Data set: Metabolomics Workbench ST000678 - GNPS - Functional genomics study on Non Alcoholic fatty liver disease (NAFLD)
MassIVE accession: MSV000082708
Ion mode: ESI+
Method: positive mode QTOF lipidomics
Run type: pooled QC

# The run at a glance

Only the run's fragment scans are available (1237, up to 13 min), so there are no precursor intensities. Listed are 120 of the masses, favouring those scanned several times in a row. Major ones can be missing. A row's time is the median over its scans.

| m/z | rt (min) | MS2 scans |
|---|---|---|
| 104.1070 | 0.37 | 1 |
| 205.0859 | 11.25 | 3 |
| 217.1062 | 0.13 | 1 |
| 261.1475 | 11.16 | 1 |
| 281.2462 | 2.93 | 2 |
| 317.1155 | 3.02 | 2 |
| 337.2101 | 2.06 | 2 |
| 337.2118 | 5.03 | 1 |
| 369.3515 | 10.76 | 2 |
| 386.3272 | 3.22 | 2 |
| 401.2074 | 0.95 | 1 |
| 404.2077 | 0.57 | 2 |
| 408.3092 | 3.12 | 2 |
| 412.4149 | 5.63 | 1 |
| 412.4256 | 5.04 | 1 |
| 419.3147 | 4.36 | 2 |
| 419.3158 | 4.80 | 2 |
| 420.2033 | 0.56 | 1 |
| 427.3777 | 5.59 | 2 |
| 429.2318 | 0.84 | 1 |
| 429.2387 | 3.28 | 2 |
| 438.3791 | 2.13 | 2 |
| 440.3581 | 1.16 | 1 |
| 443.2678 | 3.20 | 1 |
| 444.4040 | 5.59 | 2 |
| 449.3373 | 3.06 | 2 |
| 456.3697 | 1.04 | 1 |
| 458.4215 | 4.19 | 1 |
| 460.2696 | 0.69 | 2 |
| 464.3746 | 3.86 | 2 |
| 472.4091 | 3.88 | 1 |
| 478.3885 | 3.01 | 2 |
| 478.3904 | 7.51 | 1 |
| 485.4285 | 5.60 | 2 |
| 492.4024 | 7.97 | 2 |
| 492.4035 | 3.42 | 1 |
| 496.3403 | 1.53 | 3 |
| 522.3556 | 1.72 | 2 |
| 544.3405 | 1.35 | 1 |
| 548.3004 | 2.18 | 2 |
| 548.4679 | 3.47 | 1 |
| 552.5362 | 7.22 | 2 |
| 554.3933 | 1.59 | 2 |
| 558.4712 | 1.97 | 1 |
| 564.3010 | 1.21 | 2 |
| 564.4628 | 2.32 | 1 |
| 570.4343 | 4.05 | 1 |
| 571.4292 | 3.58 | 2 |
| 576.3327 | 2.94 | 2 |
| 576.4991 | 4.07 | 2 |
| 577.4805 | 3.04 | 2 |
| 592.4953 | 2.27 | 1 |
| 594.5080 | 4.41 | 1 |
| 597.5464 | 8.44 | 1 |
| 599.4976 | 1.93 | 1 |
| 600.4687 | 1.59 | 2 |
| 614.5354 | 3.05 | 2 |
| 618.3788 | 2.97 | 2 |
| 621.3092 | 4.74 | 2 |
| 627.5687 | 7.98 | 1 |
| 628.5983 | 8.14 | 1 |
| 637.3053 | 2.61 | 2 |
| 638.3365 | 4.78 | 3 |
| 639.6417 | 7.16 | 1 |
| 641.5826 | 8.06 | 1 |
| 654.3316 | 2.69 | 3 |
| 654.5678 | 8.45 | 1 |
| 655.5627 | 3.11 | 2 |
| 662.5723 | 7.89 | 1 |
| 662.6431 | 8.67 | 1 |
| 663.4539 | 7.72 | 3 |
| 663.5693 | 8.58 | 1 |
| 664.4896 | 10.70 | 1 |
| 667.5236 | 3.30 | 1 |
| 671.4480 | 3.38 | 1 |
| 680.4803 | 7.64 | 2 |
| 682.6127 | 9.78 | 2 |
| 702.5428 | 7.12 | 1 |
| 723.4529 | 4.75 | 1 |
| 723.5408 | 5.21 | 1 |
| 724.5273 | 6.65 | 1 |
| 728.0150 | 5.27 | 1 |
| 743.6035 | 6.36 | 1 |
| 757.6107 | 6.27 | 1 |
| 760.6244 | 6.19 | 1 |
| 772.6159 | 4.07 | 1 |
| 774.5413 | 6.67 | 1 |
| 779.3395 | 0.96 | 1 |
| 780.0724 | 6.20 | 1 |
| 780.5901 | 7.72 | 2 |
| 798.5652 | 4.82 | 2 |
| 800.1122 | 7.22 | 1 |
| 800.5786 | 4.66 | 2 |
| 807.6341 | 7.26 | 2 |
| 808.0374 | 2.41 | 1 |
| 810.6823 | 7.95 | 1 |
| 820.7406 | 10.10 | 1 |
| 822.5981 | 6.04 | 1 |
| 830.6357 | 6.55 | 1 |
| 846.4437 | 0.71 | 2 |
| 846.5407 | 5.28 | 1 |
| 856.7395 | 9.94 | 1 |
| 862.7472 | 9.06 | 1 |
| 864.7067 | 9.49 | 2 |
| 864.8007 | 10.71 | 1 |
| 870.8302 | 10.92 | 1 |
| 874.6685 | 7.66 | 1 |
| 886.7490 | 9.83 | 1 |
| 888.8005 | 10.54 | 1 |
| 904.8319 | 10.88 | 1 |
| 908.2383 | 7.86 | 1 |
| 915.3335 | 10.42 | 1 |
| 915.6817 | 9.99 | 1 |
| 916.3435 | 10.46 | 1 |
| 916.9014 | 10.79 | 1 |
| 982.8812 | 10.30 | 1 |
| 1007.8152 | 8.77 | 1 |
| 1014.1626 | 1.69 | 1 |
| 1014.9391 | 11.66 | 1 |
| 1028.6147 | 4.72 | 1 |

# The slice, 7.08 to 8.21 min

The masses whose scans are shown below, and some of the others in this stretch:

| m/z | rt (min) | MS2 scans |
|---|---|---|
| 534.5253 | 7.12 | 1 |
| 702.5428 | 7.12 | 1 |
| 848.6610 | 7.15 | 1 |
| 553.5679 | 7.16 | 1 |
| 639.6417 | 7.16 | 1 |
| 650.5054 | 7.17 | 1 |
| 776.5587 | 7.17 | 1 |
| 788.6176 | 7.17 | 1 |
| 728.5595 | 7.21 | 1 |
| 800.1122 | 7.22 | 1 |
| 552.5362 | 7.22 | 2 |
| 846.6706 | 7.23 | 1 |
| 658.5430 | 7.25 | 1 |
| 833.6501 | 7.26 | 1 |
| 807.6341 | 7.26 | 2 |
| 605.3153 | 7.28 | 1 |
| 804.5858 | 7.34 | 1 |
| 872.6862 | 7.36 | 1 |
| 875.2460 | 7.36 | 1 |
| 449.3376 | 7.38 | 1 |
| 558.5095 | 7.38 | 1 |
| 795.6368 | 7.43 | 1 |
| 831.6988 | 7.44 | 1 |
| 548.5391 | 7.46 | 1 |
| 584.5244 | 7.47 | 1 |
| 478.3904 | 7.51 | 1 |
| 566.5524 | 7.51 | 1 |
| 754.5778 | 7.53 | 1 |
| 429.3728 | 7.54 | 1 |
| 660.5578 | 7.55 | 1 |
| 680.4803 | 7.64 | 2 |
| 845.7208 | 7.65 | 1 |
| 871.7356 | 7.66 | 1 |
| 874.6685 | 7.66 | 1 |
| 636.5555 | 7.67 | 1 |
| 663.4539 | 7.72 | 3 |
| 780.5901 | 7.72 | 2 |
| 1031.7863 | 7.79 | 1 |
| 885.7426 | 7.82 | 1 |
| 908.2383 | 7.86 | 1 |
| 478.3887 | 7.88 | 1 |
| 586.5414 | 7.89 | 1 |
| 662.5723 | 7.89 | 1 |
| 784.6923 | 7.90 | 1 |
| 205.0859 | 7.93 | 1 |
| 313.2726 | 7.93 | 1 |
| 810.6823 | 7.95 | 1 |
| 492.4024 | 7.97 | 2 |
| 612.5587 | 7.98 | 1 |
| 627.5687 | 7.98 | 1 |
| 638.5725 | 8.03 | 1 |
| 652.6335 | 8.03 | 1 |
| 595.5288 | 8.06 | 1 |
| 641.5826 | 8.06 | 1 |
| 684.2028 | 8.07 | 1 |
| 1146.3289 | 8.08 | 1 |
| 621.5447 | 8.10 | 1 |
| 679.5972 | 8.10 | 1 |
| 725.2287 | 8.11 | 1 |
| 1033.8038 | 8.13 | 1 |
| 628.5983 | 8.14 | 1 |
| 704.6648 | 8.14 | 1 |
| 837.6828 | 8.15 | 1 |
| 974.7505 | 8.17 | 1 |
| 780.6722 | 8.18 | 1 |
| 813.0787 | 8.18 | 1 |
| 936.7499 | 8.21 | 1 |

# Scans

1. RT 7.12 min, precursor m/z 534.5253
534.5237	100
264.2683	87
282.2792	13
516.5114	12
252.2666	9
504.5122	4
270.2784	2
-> Ion formula C35H68NO2+; adduct and structure open. Likely class: Sphingolipids.
Assigned peaks:
534.5237 = C35H68NO2+ (precursor)
516.5114 = C35H66NO+ loss of H2O
504.5122 = C34H66NO+ loss of CH2O
282.2792 = C18H36NO+
264.2683 = C18H34N+

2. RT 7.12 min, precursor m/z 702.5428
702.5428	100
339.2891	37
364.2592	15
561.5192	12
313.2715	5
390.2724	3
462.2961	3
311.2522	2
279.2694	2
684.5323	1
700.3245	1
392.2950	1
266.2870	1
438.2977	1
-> C39H77NO7P+; most likely C39H76NO7P as [M+H]+. No structure assigned. Likely class: Glycerophospholipids.
Assigned peaks:
702.5428 = C39H77NO7P+ (precursor)
462.2961 = C23H45NO6P+
364.2592 = C18H39NO4P+
339.2891 = C21H39O3+
279.2694 = C19H35O+

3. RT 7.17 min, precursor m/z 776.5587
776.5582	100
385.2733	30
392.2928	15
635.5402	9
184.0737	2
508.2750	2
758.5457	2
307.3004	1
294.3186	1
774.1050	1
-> Ion formula C45H79NO7P+; adduct and structure open. Likely class: Glycerophospholipids.
Assigned peaks:
776.5582 = C45H79NO7P+ (precursor)
758.5457 = C45H77NO6P+ loss of H2O
635.5402 = C43H71O3+
307.3004 = C21H39O+
184.0737 = C5H15NO4P+

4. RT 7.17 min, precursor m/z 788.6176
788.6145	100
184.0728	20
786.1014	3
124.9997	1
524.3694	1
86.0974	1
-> [M+H]+ of PC 36:1, C44H86NO8P (rule-based lipid annotation).
Assigned peaks:
788.6145 = C44H87NO8P+ (precursor)
524.3694 = C26H55NO7P+
184.0728 = C5H15NO4P+
124.9997 = C2H6O4P+

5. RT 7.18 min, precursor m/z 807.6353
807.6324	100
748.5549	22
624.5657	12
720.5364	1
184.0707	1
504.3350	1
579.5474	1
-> Ion formula C45H89N2NaO6P+; adduct and structure open.

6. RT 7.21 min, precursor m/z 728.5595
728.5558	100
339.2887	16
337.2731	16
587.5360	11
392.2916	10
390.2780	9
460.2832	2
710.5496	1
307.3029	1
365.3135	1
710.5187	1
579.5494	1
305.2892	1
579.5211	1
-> C41H79NO7P+; most likely C41H78NO7P as [M+H]+. No structure assigned. Likely class: Glycerophospholipids.
Assigned peaks:
728.5558 = C41H79NO7P+ (precursor)
710.5496 = C41H77NO6P+ loss of H2O
587.5360 = C39H71O3+
460.2832 = C23H43NO6P+
392.2916 = C20H43NO4P+
339.2887 = C21H39O3+
337.2731 = C21H37O3+

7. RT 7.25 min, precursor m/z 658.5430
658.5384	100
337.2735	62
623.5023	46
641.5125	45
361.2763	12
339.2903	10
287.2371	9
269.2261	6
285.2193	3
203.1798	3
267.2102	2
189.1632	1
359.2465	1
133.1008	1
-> [M+NH4]+ of DG 18:2_20:4, C41H68O5 (rule-based lipid annotation).
Assigned peaks:
658.5384 = C41H72NO5+ (precursor)
641.5125 = C41H69O5+ loss of NH3
623.5023 = C41H67O4+ loss of H2O + NH3
361.2763 = C26H35N+•
339.2903 = C21H39O3+
337.2735 = C21H37O3+
287.2371 = C20H31O+
269.2261 = C20H29+
203.1798 = C15H23+

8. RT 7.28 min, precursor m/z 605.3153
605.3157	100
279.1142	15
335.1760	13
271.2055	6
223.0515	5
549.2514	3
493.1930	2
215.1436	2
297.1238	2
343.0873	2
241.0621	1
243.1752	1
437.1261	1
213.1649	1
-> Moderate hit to Bis (2,4-di-tert-butylphenyl) pentaerythritol diphosphite, c1cc(OP2OCC3(COP(Oc4ccc(C(C)(C)C)cc4C(C)(C)C)OC3)CO2)c(C(C)(C)C)cc1C(C)(C)C; C33H50O6P2 as [M+H]+. The formula is firmer than the structure.
Assigned peaks:
605.3157 = C33H51O6P2+ (precursor)
279.1142 = C15H20O3P+
271.2055 = C19H27O+
243.1752 = C17H23O+
223.0515 = C11H12O3P+
215.1436 = C15H19O+
213.1649 = C16H21+

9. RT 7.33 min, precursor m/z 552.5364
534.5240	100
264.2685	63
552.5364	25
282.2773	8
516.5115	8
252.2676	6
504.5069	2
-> Fragments are those of a ceramide. Mass fits Cer 18:1;O2/17:0, C35H69NO3, as [M+H]+.
Assigned peaks:
552.5364 = C35H70NO3+ (precursor)
534.5240 = C35H68NO2+ loss of H2O
516.5115 = C35H66NO+ loss of 2 H2O
282.2773 = C18H36NO+
264.2685 = C18H34N+
252.2676 = C17H34N+

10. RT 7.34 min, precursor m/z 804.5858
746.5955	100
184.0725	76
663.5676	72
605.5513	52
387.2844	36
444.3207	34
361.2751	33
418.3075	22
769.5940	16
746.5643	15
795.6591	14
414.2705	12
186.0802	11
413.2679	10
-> Precursor ion composition C47H83NO7P+; no structure assigned.
Assigned peaks:
746.5643 = C45H79O6P+•
605.5513 = C39H73O4+
444.3207 = C28H44O4+•
418.3075 = C22H45NO4P+
361.2751 = C23H37O3+
184.0725 = C5H15NO4P+

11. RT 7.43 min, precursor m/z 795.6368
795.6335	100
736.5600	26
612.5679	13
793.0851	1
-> C44H89N2NaO6P+; most likely C44H89N2O6P as [M+Na]+. No structure assigned. Likely class: Sphingolipids.
Assigned peaks:
795.6335 = C44H89N2NaO6P+ (precursor)
736.5600 = C41H80NNaO6P+ loss of C3H9N

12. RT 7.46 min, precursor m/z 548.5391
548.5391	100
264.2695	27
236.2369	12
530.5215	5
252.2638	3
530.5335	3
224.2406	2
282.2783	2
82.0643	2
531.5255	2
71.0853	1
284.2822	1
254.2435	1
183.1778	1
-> Level 3: Cer 36:1;O2 | C36H71NO3 | [M+H-H2O]+. Only the total of carbons and double bonds is known.
Assigned peaks:
548.5391 = C36H70NO2+ (precursor)
282.2783 = C18H36NO+
264.2695 = C18H34N+
236.2369 = C16H30N+
82.0643 = C5H8N+

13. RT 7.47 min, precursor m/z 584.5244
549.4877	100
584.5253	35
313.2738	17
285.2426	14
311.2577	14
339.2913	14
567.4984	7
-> C35H70NO5+; most likely C35H66O5 as [M+NH4]+. No structure assigned. Likely class: Glycerolipids.
Assigned peaks:
584.5253 = C35H70NO5+ (precursor)
567.4984 = C35H67O5+ loss of NH3
549.4877 = C35H65O4+ loss of H2O + NH3
339.2913 = C21H39O3+
313.2738 = C19H37O3+
311.2577 = C19H35O3+
285.2426 = C17H33O3+

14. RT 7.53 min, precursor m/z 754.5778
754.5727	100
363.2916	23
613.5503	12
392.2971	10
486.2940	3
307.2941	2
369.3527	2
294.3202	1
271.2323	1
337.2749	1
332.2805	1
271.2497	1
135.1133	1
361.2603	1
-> Ion formula C43H81NO7P+; adduct and structure open. Likely class: Glycerophospholipids.
Assigned peaks:
754.5727 = C43H81NO7P+ (precursor)
392.2971 = C27H38NO+
369.3527 = C27H45+

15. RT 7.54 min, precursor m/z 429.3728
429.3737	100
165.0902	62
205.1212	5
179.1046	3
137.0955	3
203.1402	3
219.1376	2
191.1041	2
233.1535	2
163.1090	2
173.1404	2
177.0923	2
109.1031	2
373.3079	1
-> Ion formula C29H49O2+; adduct and structure open. Likely class: Prenol lipids.
Possible structures (probability):
Cc1c(C)c2c(c(C)c1O)C=CC(C)(CCCC(C)CCCC(C)CCCC(C)C)O2 as [M+H]+ (0.12)
Tocopherylquinone, CC1=C(C)C(=O)C(CCC(C)(O)CCCC(C)CCCC(C)CCCC(C)C)=C(C)C1=O as [M+H-H2O]+ (0.09)
Cc1c(C)c2c(c(C)c1O)CCC(C)(CCCC(C)CCCC(C)CCCC(C)(C)O)O2 as [M+H-H2O]+ (0.04)
13-hydroxy-alpha-tocopherol, Cc1c(C)c2c(c(C)c1O)CCC(C)(CCCC(C)CCCC(C)CCCC(C)CO)O2 as [M+H-H2O]+ (0.03)
none of these (0.72)
Assigned peaks:
429.3737 = C29H49O2+ (precursor)
205.1212 = C13H17O2+
165.0902 = C10H13O2+
137.0955 = C9H13O+

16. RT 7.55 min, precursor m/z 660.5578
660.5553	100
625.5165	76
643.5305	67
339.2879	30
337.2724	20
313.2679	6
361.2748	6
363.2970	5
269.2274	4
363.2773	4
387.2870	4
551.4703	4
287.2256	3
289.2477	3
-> diacylglycerol; DG 38:5; C41H70O5; [M+NH4]+.
Assigned peaks:
660.5553 = C41H74NO5+ (precursor)
643.5305 = C41H71O5+ loss of NH3
625.5165 = C41H69O4+ loss of H2O + NH3
551.4703 = C34H63O5+
387.2870 = C25H39O3+
361.2748 = C23H37O3+
339.2879 = C21H39O3+
337.2724 = C21H37O3+
269.2274 = C20H29+

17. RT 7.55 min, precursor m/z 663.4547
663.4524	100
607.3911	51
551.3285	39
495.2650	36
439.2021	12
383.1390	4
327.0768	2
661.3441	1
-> C42H63O4P, seen as [M+H]+. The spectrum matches Tris(2,4-di-tert-butylphenyl)phosphate, CC(C)(C)c1ccc(OP(=O)(Oc2ccc(C(C)(C)C)cc2C(C)(C)C)Oc2ccc(C(C)(C)C)cc2C(C)(C)C)c(C(C)(C)C)c1 (MSI level 2). Class: Organic acids and derivatives > Organic phosphoric acids and derivatives.
Assigned peaks:
663.4524 = C42H64O4P+ (precursor)
607.3911 = C38H56O4P+ loss of C4H8
551.3285 = C34H48O4P+
495.2650 = C30H40O4P+
439.2021 = C26H32O4P+
383.1390 = C22H24O4P+

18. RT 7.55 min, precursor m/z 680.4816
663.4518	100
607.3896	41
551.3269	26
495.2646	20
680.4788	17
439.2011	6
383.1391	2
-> Comes out with scan 17, and the two masses fit one molecule, C42H63O4P, as [M+H]+ there and [M+NH4]+ here. [M+NH4]+ of C42H63O4P; best candidate, uncertain: Tris(2,4-di-tert-butylphenyl)phosphate, CC(C)(C)c1ccc(OP(=O)(Oc2ccc(C(C)(C)C)cc2C(C)(C)C)Oc2ccc(C(C)(C)C)cc2C(C)(C)C)c(C(C)(C)C)c1. Likely class: Organic phosphoric acids and derivatives.
Possible structures for C42H63O4P [M+NH4]+ (probability):
Tris(2,4-di-tert-butylphenyl)phosphate, CC(C)(C)c1ccc(OP(=O)(Oc2ccc(C(C)(C)C)cc2C(C)(C)C)Oc2ccc(C(C)(C)C)cc2C(C)(C)C)c(C(C)(C)C)c1 (0.59)
tris(3,5-ditert-butylphenyl) phosphate, CC(C)(C)c1cc(OP(=O)(Oc2cc(C(C)(C)C)cc(C(C)(C)C)c2)Oc2cc(C(C)(C)C)cc(C(C)(C)C)c2)cc(C(C)(C)C)c1 (0.04)
none of these (0.37)
Assigned peaks:
680.4788 = C42H67NO4P+ (precursor)
663.4518 = C42H64O4P+ loss of NH3
607.3896 = C38H56O4P+ loss of C4H11N
551.3269 = C34H48O4P+
495.2646 = C30H40O4P+
439.2011 = C26H32O4P+

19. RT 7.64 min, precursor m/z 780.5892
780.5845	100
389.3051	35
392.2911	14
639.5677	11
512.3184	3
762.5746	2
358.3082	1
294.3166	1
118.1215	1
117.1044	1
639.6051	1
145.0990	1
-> Tentatively the lipid PE O-40:5 (C45H82NO7P, [M+H]+).
Assigned peaks:
780.5845 = C45H83NO7P+ (precursor)
639.5677 = C43H75O3+
392.2911 = C20H43NO4P+
389.3051 = C25H41O3+

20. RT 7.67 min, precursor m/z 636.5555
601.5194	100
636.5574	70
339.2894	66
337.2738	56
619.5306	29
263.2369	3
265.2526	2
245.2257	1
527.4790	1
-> Fragments are those of a diacylglycerol. Mass fits DG 18:1_18:2, C39H70O5, as [M+NH4]+.
Assigned peaks:
636.5574 = C39H74NO5+ (precursor)
619.5306 = C39H71O5+ loss of NH3
601.5194 = C39H69O4+ loss of H2O + NH3
339.2894 = C21H39O3+
337.2738 = C21H37O3+

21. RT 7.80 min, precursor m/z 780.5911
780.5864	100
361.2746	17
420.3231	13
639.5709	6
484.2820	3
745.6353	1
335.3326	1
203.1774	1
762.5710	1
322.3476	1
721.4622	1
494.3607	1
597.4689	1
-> C45H83NO7P+; most likely C45H82NO7P as [M+H]+. No structure assigned. Likely class: Glycerophospholipids.
Assigned peaks:
780.5864 = C45H83NO7P+ (precursor)
639.5709 = C43H75O3+
484.2820 = C25H43NO6P+
420.3231 = C22H47NO4P+
361.2746 = C23H37O3+
335.3326 = C23H43O+
322.3476 = C22H44N+

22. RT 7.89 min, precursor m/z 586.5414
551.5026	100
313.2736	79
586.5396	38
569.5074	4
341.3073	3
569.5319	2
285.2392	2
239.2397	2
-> [M+NH4]+ of DG 16:0_16:0, C35H68O5 (rule-based lipid annotation). Branching and the place of the chain on the backbone are not determined.
Assigned peaks:
586.5396 = C35H72NO5+ (precursor)
551.5026 = C35H67O4+ loss of H2O + NH3
313.2736 = C19H37O3+

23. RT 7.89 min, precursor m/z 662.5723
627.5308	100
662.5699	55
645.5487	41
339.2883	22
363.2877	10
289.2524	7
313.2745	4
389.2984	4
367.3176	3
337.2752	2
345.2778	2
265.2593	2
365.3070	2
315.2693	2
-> DG 18:1_20:3, C41H72O5, [M+NH4]+; diacylglycerol by its class-specific fragments.
Assigned peaks:
662.5699 = C41H76NO5+ (precursor)
645.5487 = C41H73O5+ loss of NH3
627.5308 = C41H71O4+ loss of H2O + NH3
363.2877 = C23H39O3+
339.2883 = C21H39O3+
313.2745 = C19H37O3+
289.2524 = C20H33O+

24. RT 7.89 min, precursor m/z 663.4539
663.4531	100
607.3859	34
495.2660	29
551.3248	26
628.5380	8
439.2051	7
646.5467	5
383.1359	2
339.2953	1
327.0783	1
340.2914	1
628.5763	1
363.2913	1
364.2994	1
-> Ion formula C42H64O4P+; adduct and structure open. This scan alone may not settle the call.

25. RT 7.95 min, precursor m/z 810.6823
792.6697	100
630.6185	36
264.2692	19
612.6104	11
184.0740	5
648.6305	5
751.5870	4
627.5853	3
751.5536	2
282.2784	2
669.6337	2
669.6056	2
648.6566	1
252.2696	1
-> Tentatively the lipid HexCer 42:2;O2 (C48H91NO8, [M+H]+).
Assigned peaks:
792.6697 = C48H90NO7+ loss of H2O
648.6305 = C42H82NO3+
630.6185 = C42H80NO2+
612.6104 = C42H78NO+
264.2692 = C18H34N+

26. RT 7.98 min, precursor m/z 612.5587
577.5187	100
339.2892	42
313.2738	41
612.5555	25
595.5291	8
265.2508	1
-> diacylglycerol; DG 16:0_18:1; C37H70O5; [M+NH4]+. Chain lengths come from the fragments; sn-positions and double-bond positions are open.
Assigned peaks:
612.5555 = C37H74NO5+ (precursor)
595.5291 = C37H71O5+ loss of NH3
577.5187 = C37H69O4+ loss of H2O + NH3
339.2892 = C21H39O3+
313.2738 = C19H37O3+

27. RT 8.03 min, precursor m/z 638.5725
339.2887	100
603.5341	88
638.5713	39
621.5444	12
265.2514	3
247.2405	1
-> [M+NH4]+ of DG 18:1_18:1, C39H72O5 (rule-based lipid annotation). Double-bond positions are not determined.
Assigned peaks:
638.5713 = C39H76NO5+ (precursor)
621.5444 = C39H73O5+ loss of NH3
603.5341 = C39H71O4+ loss of H2O + NH3
339.2887 = C21H39O3+

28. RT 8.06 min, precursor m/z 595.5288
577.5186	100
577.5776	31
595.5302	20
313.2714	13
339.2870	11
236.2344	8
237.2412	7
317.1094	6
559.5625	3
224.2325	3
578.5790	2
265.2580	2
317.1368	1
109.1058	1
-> Appears at about the same time as scan 26, and together they fit one molecule, C37H70O5, as [M+NH4]+ there and [M+H]+ here. The ion is then C37H71O5+.
Assigned peaks:
595.5302 = C37H71O5+ (precursor)
577.5186 = C37H69O4+ loss of H2O

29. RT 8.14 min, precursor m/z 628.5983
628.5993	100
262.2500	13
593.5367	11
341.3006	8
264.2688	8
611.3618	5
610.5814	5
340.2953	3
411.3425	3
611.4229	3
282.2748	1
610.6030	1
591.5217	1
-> Tentative composition C42H78NO2+. Another ion of the same compound would help confirm this.

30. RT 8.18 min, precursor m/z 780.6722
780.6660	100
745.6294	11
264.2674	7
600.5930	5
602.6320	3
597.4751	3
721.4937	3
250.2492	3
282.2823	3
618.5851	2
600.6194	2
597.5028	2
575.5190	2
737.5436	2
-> Likely the lipid HexCer 41:1;O2 (C47H91NO8, [M+H-H2O]+).
Assigned peaks:
780.6660 = C47H90NO7+ (precursor)
745.6294 = C47H85O6+ loss of H2O + NH3
618.5851 = C40H76NO3+
600.5930 = C37H78NO4+
597.4751 = C35H65O7+
264.2674 = C18H34N+

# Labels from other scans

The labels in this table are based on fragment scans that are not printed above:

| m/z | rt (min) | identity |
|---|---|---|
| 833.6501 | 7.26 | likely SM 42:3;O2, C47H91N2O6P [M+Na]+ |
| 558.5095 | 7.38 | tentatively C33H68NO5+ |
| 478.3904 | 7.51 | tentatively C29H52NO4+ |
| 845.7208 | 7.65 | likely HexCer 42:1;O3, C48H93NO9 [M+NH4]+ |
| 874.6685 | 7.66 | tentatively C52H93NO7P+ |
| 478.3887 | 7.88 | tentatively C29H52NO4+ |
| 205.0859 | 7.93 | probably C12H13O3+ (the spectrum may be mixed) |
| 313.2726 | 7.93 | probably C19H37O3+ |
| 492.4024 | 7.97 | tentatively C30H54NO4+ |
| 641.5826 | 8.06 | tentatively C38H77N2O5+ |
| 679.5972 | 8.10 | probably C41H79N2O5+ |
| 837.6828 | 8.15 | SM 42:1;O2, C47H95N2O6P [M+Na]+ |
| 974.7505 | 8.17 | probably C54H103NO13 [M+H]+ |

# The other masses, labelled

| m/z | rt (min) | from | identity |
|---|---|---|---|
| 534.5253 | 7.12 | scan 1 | C35H68NO2+ |
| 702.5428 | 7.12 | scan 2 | probably C39H76NO7P [M+H]+ |
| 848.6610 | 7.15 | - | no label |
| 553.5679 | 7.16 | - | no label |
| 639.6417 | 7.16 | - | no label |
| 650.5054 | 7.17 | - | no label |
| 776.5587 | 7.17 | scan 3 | C45H79NO7P+ |
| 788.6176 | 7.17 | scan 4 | PC 36:1, C44H86NO8P [M+H]+ |
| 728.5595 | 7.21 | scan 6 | probably C41H78NO7P [M+H]+ |
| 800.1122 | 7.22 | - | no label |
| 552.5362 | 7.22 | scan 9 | Cer 18:1;O2/17:0, C35H69NO3 [M+H]+ |
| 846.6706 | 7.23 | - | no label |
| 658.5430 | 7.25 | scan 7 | DG 18:2_20:4, C41H68O5 [M+NH4]+ |
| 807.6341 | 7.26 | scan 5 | probably C45H89N2NaO6P+ |
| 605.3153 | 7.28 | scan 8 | tentatively Bis (2,4-di-tert-butylphenyl) pentaerythritol diphosphite or an isomer, C33H50O6P2 [M+H]+, usually a lab contaminant |
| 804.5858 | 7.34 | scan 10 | C47H83NO7P+ |
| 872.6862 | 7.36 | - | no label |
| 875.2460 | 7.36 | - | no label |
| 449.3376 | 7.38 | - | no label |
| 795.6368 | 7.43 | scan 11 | probably C44H89N2O6P [M+Na]+ |
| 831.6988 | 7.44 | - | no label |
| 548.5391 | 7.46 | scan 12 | Cer 36:1;O2, C36H71NO3 [M+H-H2O]+ |
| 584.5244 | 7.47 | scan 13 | probably C35H66O5 [M+NH4]+ |
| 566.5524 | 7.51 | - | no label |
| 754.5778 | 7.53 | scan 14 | C43H81NO7P+ |
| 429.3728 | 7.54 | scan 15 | C29H49O2+ |
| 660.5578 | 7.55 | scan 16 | DG 38:5, C41H70O5 [M+NH4]+ |
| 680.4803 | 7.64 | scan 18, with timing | probably [M+NH4]+ of the molecule that gives 663.4539 (putatively Tris(2,4-di-tert-butylphenyl)phosphate), usually a lab contaminant |
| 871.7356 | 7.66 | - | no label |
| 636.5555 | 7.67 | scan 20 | DG 18:1_18:2, C39H70O5 [M+NH4]+ |
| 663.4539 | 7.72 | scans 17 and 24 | putatively Tris(2,4-di-tert-butylphenyl)phosphate, C42H63O4P [M+H]+, usually a lab contaminant |
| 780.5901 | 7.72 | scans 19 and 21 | tentatively PE O-40:5, C45H82NO7P [M+H]+ |
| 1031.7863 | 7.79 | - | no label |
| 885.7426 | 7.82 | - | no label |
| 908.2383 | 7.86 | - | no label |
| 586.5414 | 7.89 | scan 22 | DG 16:0_16:0, C35H68O5 [M+NH4]+ |
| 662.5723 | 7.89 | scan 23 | DG 18:1_20:3, C41H72O5 [M+NH4]+ |
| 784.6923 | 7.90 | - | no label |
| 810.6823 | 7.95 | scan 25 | tentatively HexCer 42:2;O2, C48H91NO8 [M+H]+ |
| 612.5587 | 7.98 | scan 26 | DG 16:0_18:1, C37H70O5 [M+NH4]+ |
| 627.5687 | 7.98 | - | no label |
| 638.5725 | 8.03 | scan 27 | DG 18:1_18:1, C39H72O5 [M+NH4]+ |
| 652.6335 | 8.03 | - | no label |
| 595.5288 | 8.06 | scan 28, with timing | probably [M+H]+ of the molecule that gives 612.5587 (DG 16:0_18:1) |
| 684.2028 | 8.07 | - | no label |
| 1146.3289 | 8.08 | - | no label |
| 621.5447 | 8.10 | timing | probably [M+H]+ of the molecule that gives 638.5725 (DG 18:1_18:1) |
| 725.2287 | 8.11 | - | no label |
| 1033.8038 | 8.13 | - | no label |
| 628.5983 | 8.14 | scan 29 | tentatively C42H78NO2+ |
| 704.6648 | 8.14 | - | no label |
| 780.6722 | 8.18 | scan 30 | likely HexCer 41:1;O2, C47H91NO8 [M+H-H2O]+ |
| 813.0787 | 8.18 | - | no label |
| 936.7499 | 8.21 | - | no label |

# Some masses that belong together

- At 7.72 min, 2 masses probably come from one molecule, putatively Tris(2,4-di-tert-butylphenyl)phosphate (C42H63O4P), usually a lab contaminant: 663.4539 [M+H]+ and 680.4803 [M+NH4]+.
- At 7.98 min, 2 masses probably come from one molecule, DG 16:0_18:1 (C37H70O5): 612.5587 [M+NH4]+ and 595.5288 [M+H]+.
- At 8.03 min, 2 masses probably come from one molecule, DG 18:1_18:1 (C39H72O5): 638.5725 [M+NH4]+ and 621.5447 [M+H]+.